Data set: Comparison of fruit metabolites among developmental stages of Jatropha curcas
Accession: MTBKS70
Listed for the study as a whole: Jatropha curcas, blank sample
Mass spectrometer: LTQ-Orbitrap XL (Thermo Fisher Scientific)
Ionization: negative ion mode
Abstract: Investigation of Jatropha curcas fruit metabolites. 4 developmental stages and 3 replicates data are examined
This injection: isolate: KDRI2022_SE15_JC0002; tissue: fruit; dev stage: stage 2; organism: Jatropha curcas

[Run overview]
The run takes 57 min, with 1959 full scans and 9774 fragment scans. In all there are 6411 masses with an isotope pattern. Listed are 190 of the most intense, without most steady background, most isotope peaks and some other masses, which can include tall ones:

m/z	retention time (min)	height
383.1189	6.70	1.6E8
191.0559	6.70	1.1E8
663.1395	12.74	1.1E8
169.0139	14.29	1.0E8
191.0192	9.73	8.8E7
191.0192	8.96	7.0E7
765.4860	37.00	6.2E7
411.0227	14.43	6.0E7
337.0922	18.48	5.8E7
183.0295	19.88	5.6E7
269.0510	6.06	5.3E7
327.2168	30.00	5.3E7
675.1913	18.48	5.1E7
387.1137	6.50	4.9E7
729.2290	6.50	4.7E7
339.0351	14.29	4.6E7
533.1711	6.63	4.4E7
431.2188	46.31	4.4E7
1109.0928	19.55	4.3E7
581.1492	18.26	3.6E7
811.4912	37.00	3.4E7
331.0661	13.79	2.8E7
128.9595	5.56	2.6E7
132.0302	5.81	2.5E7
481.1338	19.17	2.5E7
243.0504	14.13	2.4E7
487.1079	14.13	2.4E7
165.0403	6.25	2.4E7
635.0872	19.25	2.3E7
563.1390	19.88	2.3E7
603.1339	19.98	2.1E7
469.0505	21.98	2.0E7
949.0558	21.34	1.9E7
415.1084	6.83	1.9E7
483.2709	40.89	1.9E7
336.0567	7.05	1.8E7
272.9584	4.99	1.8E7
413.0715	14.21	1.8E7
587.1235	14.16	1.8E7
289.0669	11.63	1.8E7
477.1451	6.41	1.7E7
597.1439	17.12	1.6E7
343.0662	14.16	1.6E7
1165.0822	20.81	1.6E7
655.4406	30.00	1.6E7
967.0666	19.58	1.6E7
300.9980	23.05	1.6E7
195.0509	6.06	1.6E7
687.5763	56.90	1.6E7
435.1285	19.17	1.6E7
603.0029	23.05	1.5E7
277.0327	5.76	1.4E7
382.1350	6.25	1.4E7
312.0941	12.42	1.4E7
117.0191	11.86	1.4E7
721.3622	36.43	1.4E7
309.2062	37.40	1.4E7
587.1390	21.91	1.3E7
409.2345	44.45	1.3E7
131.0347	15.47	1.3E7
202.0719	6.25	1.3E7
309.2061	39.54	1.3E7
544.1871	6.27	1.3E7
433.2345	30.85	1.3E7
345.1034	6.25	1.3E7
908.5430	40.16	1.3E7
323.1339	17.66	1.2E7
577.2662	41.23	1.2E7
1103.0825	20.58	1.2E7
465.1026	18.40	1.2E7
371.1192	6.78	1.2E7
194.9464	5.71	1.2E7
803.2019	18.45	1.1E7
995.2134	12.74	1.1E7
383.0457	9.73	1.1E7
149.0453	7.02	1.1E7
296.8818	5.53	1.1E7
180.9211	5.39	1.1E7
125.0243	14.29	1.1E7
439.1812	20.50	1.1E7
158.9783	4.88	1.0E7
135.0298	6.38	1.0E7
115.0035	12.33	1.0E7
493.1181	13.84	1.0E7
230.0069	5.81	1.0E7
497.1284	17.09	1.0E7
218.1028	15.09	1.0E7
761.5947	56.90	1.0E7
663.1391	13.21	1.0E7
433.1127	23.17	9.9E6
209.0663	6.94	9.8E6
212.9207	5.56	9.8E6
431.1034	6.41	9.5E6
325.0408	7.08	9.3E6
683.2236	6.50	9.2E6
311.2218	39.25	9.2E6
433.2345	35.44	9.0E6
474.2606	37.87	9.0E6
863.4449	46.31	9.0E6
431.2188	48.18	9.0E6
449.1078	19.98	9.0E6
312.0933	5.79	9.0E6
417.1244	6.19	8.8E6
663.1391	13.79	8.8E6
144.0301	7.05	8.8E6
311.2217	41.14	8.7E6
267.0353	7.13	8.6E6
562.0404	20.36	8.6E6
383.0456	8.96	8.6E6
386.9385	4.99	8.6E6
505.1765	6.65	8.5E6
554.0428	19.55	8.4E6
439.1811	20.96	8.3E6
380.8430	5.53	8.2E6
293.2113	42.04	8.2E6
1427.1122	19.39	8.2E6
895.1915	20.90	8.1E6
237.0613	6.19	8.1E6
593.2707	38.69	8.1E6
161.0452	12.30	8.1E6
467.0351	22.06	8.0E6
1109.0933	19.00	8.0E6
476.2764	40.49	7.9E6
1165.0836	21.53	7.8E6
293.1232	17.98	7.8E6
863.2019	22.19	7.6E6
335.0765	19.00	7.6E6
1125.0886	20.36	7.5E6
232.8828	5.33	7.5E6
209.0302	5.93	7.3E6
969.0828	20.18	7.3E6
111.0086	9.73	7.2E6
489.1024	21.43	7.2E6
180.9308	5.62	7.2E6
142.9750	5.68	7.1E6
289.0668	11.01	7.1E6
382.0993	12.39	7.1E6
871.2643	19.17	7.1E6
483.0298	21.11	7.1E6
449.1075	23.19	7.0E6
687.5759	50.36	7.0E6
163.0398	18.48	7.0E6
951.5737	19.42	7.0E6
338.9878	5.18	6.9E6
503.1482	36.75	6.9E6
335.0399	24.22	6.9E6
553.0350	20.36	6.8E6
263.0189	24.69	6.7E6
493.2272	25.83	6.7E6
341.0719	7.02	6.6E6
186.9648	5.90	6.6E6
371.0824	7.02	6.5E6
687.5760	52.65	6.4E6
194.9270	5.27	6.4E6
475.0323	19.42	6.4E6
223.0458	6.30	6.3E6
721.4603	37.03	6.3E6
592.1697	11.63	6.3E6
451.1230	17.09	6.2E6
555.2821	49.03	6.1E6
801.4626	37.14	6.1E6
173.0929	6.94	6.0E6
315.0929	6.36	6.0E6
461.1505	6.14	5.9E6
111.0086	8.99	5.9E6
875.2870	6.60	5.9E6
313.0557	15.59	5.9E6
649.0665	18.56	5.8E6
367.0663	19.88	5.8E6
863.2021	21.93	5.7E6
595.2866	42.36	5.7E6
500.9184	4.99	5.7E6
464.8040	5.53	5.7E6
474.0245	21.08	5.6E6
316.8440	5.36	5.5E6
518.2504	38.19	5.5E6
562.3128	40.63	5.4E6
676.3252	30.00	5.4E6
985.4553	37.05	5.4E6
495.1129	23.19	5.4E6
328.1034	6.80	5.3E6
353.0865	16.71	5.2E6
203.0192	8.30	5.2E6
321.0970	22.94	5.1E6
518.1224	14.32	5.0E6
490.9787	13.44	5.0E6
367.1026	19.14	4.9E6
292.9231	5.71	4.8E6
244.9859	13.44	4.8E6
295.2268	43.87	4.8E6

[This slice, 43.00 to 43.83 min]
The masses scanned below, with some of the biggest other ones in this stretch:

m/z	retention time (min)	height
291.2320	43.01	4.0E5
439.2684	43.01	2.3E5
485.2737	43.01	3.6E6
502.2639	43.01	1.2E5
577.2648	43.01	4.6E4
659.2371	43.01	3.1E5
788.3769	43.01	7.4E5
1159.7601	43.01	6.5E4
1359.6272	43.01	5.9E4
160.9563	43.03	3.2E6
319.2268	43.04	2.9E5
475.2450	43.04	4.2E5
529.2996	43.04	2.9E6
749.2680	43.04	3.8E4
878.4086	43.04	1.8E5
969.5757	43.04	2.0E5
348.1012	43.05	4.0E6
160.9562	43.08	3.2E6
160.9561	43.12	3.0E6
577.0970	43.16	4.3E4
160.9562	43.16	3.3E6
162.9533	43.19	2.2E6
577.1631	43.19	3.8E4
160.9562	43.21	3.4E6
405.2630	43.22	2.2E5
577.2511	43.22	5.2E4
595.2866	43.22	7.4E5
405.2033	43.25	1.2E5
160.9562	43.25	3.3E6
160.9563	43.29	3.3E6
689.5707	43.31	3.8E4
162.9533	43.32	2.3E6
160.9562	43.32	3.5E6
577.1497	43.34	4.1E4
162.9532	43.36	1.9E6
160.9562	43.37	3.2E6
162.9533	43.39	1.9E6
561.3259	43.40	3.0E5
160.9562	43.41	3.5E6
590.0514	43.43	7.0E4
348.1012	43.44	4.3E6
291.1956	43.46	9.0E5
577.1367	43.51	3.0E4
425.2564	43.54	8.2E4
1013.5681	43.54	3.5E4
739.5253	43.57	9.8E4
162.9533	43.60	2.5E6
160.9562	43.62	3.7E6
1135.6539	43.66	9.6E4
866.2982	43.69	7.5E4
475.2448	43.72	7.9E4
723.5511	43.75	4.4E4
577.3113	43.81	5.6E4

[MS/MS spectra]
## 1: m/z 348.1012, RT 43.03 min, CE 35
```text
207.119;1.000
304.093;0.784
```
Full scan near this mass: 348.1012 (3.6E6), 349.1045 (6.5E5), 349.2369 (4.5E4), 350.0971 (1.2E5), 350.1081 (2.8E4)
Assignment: Best ion formula, uncertain: C16H18N3O4S-. A better scan would help confirm this. Much of the strong signal is not assigned to this ion.

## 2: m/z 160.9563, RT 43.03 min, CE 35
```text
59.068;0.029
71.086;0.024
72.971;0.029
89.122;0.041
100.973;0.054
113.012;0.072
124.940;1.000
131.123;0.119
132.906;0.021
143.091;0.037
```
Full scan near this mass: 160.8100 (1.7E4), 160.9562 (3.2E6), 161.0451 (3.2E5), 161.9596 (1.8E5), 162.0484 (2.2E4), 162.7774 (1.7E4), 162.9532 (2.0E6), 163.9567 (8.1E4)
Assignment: Best ion formula, uncertain: C6H3Cl2O-. May be an in-source fragment. Much of the strong signal is not assigned to this ion.

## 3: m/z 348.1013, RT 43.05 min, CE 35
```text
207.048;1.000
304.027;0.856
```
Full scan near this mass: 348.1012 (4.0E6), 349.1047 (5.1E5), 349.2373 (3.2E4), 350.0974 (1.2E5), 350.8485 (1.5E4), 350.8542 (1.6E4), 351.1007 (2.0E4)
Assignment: Tentatively Ampicillin, CC1(C)SC2C(NC(=O)C(N)c3ccccc3)C(=O)N2C1C(=O)O or a related isomer (C16H19N3O4S, [M-H]-). A better scan would help confirm this.
Annotated peaks:
  207.048 = C11H11O2S-

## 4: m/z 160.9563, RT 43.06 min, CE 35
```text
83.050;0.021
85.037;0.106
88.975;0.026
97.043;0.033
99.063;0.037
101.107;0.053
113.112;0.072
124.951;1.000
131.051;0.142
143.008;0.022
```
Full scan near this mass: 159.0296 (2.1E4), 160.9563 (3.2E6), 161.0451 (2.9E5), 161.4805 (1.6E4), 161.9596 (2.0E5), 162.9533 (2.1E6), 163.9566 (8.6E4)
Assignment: Best ion formula, uncertain: C6H3Cl2O-. May be an in-source fragment. Much of the strong signal is not assigned to this ion.

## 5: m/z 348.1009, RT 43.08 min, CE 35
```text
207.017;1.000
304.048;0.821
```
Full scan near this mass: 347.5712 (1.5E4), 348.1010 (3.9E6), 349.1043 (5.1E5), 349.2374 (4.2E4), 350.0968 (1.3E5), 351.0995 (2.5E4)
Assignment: Best ion formula, uncertain: C16H18N3O4S-. A better scan would help confirm this. Much of the strong signal is not assigned to this ion.

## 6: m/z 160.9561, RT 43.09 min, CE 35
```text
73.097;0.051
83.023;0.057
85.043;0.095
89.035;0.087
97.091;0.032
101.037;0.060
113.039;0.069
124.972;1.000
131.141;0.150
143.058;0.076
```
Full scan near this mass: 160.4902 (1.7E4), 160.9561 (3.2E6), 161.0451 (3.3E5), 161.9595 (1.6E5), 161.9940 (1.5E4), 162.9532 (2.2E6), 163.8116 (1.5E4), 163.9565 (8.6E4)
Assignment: Best ion formula, uncertain: C6H3Cl2O-. May be an in-source fragment. Much of the strong signal is not assigned to this ion.

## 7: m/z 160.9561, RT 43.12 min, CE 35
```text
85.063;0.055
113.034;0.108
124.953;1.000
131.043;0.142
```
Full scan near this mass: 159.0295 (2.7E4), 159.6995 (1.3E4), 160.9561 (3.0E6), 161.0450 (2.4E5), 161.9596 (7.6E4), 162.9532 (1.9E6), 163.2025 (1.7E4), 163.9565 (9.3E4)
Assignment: The ion is C6H3Cl2O-. A better scan would help confirm this. Much of the strong signal is not assigned to this ion.

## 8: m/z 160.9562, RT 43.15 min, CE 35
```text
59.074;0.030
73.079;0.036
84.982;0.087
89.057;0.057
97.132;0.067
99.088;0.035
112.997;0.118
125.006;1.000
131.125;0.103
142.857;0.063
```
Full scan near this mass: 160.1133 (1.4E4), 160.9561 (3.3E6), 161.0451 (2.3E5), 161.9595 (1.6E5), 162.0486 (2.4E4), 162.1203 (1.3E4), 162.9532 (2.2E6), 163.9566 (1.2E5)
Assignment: The ion is C6H3Cl2O-. A better scan would help confirm this. Much of the strong signal is not assigned to this ion.

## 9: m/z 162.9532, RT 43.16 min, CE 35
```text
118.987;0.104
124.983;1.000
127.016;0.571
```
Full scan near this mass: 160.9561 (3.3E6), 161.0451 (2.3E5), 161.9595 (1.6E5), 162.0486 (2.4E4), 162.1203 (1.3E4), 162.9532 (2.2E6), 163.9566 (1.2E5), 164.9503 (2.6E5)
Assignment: Best ion formula, uncertain: C6H3Cl2O-. The selected precursor is its M+2 isotope peak.

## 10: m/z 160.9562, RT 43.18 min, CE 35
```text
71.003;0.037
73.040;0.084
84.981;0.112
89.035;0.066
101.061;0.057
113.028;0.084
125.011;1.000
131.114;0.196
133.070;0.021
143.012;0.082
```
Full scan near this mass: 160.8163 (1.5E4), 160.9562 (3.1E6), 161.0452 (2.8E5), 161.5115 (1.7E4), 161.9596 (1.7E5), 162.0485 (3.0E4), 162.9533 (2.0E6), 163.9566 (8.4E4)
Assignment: The ion is C6H3Cl2O-. A better scan would help confirm this. Much of the strong signal is not assigned to this ion.

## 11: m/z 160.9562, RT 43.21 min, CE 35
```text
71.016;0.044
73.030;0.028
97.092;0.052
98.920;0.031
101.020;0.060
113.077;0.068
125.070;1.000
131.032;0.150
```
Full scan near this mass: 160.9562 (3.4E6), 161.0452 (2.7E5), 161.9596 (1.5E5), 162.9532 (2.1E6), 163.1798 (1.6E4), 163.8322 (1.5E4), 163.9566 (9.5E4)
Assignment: The ion is C6H3Cl2O-. A better scan would help confirm this. Much of the strong signal is not assigned to this ion.

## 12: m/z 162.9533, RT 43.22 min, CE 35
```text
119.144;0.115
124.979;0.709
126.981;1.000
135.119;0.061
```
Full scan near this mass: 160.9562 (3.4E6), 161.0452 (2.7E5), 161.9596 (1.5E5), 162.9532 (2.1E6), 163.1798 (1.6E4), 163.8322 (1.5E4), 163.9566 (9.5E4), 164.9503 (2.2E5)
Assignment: Likely inorganic or metal-containing ion.

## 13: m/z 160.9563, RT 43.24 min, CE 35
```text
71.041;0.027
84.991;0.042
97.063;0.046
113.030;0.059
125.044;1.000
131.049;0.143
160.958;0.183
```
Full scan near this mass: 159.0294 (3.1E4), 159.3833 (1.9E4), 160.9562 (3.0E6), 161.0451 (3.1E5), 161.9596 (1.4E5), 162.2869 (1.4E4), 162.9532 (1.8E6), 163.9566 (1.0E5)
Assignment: The ion is C6H3Cl2O-. A better scan would help confirm this. Much of the strong signal is not assigned to this ion.

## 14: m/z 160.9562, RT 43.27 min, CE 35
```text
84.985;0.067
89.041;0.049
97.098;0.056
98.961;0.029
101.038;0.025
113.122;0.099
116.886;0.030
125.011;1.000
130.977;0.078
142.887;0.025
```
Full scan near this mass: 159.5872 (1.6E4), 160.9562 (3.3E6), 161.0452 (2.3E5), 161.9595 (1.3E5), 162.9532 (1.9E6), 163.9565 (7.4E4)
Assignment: The ion is C6H3Cl2O-. A better scan would help confirm this. Much of the strong signal is not assigned to this ion.

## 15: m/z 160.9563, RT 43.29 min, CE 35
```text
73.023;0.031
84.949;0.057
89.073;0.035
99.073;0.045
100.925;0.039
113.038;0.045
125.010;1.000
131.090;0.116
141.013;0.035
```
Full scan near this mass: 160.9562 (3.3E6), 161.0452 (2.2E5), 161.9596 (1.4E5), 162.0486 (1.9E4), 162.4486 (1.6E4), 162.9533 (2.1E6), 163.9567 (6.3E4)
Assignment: The ion is C6H3Cl2O-. A better scan would help confirm this. Much of the strong signal is not assigned to this ion.

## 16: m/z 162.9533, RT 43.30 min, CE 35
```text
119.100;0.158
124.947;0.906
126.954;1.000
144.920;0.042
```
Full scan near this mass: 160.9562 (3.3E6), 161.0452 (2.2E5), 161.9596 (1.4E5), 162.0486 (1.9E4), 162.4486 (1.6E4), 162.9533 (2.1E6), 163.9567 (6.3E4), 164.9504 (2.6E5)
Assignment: Likely inorganic or metal-containing ion.

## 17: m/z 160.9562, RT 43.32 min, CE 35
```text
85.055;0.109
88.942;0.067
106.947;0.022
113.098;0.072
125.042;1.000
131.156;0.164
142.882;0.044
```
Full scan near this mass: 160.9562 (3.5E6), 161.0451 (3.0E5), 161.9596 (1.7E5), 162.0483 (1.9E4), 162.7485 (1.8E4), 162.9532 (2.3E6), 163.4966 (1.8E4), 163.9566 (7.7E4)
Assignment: The ion is C6H3Cl2O-. A better scan would help confirm this. Much of the strong signal is not assigned to this ion.

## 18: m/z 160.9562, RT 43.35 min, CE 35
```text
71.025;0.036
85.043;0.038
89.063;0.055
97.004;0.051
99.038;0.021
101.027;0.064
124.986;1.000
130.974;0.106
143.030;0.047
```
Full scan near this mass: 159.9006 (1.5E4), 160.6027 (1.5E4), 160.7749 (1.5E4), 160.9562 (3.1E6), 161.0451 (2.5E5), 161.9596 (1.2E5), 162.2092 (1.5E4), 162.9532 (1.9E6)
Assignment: The ion is C6H3Cl2O-. A better scan would help confirm this. Much of the strong signal is not assigned to this ion.

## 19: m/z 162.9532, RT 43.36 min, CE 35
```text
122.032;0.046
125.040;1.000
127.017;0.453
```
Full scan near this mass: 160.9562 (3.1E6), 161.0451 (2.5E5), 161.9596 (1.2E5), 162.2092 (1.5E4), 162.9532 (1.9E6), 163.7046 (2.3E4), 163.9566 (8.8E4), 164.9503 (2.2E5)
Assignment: Best ion formula, uncertain: C6H3Cl2O-. The selected precursor is its M+2 isotope peak.

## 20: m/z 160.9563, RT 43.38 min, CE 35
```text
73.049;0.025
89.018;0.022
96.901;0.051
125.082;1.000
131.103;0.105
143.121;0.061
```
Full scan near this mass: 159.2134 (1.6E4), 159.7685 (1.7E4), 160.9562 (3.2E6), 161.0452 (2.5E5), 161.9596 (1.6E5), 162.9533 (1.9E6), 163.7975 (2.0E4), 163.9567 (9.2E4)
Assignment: The ion is C6H3Cl2O-. A better scan would help confirm this. Much of the strong signal is not assigned to this ion.

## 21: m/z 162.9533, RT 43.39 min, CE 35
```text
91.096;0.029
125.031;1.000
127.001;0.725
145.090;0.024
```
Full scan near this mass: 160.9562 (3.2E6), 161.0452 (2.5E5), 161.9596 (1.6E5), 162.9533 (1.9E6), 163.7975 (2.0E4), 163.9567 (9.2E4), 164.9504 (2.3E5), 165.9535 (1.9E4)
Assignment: Best ion formula, uncertain: C6H3Cl2O-. The selected precursor is its M+2 isotope peak.

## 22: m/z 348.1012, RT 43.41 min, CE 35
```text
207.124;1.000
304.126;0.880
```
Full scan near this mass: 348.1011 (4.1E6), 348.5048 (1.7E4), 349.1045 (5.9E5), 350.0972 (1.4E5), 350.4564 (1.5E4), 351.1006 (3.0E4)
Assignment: Best ion formula, uncertain: C16H18N3O4S-. A better scan would help confirm this. Much of the strong signal is not assigned to this ion.

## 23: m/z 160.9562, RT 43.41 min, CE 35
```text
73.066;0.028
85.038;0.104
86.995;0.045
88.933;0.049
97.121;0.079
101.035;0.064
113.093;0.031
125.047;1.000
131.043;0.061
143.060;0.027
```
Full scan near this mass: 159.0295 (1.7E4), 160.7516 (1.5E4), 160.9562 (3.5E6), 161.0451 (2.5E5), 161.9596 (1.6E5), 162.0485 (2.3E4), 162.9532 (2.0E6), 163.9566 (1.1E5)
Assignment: The ion is C6H3Cl2O-. A better scan would help confirm this. Much of the strong signal is not assigned to this ion.

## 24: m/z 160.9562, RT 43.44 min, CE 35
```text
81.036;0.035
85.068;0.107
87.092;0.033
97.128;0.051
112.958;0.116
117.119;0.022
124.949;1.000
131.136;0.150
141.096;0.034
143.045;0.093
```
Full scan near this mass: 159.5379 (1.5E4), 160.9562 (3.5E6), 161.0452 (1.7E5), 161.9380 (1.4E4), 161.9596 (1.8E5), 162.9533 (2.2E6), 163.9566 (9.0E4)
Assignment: The ion is C6H3Cl2O-. A better scan would help confirm this. Much of the strong signal is not assigned to this ion.

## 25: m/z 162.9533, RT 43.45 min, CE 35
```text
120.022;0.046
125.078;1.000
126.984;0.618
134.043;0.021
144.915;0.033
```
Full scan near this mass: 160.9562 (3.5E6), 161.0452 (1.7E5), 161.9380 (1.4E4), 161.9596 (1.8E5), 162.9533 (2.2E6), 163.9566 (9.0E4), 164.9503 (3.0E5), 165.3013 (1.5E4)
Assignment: Best ion formula, uncertain: C6H3Cl2O-. The selected precursor is its M+2 isotope peak.

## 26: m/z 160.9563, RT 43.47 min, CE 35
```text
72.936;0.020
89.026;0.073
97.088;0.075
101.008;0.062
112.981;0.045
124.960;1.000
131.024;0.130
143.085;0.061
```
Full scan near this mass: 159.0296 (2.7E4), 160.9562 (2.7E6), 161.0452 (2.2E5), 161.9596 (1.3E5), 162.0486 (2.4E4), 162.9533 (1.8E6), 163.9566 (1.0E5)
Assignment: The ion is C6H3Cl2O-. A better scan would help confirm this. Much of the strong signal is not assigned to this ion.

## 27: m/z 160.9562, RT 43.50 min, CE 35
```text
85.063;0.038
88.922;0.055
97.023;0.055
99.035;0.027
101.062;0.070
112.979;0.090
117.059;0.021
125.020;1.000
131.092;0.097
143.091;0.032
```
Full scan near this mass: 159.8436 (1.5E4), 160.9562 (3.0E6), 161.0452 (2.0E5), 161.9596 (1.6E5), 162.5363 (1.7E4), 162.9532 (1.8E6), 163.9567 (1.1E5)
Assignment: The ion is C6H3Cl2O-. A better scan would help confirm this. Much of the strong signal is not assigned to this ion.

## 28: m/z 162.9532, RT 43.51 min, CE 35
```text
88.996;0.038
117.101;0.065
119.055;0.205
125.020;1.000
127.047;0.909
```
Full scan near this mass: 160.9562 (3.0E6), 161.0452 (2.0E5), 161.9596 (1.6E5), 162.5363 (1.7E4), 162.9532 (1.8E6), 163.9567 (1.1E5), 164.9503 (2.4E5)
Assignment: Best ion formula, uncertain: C6H3Cl2O-. The selected precursor is its M+2 isotope peak.

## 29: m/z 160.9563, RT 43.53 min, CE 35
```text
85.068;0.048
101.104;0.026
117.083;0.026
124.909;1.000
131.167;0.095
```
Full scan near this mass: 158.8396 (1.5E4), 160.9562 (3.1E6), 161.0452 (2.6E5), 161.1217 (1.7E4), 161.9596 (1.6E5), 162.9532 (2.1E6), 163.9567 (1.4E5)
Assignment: The ion is C6H3Cl2O-. A better scan would help confirm this. Much of the strong signal is not assigned to this ion.

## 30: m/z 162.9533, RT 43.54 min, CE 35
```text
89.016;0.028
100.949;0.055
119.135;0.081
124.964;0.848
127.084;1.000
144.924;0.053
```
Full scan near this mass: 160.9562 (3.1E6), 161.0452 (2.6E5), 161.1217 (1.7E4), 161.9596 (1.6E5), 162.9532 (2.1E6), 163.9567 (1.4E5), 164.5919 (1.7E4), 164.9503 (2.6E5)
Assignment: Best ion formula, uncertain: C6H3Cl2O-. The selected precursor is its M+2 isotope peak.

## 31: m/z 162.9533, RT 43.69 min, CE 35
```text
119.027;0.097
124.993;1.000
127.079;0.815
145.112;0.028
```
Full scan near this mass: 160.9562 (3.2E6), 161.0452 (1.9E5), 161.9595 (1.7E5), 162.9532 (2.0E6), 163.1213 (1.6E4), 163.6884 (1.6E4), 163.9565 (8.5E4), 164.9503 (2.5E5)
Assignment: Best ion formula, uncertain: C6H3Cl2O-. The selected precursor is its M+2 isotope peak.

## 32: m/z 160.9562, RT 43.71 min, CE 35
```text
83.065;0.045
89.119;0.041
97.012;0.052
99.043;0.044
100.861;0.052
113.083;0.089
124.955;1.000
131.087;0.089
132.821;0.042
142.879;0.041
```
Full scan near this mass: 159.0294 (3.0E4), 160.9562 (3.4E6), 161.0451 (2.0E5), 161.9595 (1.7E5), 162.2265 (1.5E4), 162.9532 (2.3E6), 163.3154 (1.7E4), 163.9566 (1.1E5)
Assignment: The ion is C6H3Cl2O-. A better scan would help confirm this. Much of the strong signal is not assigned to this ion.

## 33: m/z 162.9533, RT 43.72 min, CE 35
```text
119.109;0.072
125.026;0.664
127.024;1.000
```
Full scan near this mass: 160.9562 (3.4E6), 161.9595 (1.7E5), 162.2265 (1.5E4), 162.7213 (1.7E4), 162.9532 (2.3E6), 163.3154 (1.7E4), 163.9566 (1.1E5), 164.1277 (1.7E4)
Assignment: Best ion formula, uncertain: C6H3Cl2O-. The selected precursor is its M+2 isotope peak.

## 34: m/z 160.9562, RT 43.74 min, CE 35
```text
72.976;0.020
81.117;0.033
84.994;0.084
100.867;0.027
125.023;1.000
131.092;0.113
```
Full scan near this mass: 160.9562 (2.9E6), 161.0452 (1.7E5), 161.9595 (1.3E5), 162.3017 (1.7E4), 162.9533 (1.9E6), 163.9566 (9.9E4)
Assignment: The ion is C6H3Cl2O-. A better scan would help confirm this. Much of the strong signal is not assigned to this ion.

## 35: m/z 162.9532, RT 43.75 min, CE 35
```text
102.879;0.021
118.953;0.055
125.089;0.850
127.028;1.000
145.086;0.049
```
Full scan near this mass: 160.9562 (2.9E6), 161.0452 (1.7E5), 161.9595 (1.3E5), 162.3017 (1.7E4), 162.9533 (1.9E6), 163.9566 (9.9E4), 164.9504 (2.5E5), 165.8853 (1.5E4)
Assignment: Best ion formula, uncertain: C6H3Cl2O-. The selected precursor is its M+2 isotope peak.

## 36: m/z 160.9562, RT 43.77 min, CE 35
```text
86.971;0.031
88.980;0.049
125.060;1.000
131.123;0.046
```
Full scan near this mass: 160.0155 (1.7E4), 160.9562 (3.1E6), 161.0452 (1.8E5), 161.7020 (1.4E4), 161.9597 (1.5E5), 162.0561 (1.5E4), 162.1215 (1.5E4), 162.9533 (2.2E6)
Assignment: The ion is C6H3Cl2O-. A better scan would help confirm this. Much of the strong signal is not assigned to this ion.

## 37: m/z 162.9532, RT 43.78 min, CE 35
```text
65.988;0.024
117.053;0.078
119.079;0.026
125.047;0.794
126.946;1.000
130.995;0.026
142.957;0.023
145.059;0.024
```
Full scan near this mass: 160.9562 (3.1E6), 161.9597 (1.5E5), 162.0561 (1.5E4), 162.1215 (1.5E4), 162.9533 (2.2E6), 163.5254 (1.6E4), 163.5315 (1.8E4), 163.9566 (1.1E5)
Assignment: Best ion formula, uncertain: C6H3Cl2O-. The selected precursor is its M+2 isotope peak.

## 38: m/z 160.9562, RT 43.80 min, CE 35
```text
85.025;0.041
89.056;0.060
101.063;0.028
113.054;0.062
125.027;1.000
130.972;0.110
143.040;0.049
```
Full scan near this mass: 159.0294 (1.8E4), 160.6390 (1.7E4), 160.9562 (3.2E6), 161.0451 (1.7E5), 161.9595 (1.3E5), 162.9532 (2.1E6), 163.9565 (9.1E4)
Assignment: The ion is C6H3Cl2O-. A better scan would help confirm this. Much of the strong signal is not assigned to this ion.

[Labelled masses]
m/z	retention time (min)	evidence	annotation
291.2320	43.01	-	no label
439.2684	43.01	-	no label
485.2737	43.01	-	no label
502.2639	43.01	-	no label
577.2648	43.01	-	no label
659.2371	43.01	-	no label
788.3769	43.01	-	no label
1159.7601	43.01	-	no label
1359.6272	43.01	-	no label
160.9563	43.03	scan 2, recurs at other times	tentatively C6H3Cl2O- (the spectrum may be mixed) (perhaps background, or a peak's tail)
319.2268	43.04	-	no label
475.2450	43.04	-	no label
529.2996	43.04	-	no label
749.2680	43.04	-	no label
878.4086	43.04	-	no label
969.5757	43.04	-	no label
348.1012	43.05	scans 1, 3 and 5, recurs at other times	tentatively Ampicillin or an isomer, C16H19N3O4S [M-H]- (perhaps background, or a peak's tail)
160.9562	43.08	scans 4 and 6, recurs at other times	tentatively C6H3Cl2O- (the spectrum may be mixed) (perhaps background, or a peak's tail)
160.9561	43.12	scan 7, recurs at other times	probably C6H3Cl2O- (the spectrum may be mixed) (perhaps background, or a peak's tail)
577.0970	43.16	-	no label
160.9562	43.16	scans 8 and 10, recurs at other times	probably C6H3Cl2O- (the spectrum may be mixed) (perhaps background, or a peak's tail)
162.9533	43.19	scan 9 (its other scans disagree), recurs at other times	perhaps an isotope peak of C6H3Cl2O- (perhaps background, or a peak's tail)
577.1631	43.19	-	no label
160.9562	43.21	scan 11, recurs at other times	probably C6H3Cl2O- (the spectrum may be mixed) (perhaps background, or a peak's tail)
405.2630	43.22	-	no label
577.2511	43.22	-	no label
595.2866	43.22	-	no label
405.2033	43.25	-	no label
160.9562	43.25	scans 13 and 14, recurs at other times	probably C6H3Cl2O- (the spectrum may be mixed) (perhaps background, or a peak's tail)
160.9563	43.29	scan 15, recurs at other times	probably C6H3Cl2O- (the spectrum may be mixed) (perhaps background, or a peak's tail)
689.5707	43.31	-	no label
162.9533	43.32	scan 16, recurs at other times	probably an inorganic or metal-containing ion (perhaps background, or a peak's tail)
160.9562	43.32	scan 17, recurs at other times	probably C6H3Cl2O- (the spectrum may be mixed) (perhaps background, or a peak's tail)
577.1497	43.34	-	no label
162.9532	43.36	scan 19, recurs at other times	perhaps an isotope peak of C6H3Cl2O- (perhaps background, or a peak's tail)
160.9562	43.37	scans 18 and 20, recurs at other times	probably C6H3Cl2O- (the spectrum may be mixed) (perhaps background, or a peak's tail)
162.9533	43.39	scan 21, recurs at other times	perhaps an isotope peak of C6H3Cl2O- (perhaps background, or a peak's tail)
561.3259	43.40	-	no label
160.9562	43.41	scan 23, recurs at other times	probably C6H3Cl2O- (the spectrum may be mixed) (perhaps background, or a peak's tail)
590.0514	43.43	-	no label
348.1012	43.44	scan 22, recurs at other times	tentatively C16H18N3O4S- (the spectrum may be mixed) (perhaps background, or a peak's tail)
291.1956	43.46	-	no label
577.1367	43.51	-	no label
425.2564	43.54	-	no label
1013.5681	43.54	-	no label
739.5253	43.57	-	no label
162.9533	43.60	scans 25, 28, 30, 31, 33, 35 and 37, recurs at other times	perhaps an isotope peak of C6H3Cl2O- (perhaps background, or a peak's tail)
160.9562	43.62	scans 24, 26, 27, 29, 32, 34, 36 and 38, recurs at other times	probably C6H3Cl2O- (the spectrum may be mixed) (perhaps background, or a peak's tail)
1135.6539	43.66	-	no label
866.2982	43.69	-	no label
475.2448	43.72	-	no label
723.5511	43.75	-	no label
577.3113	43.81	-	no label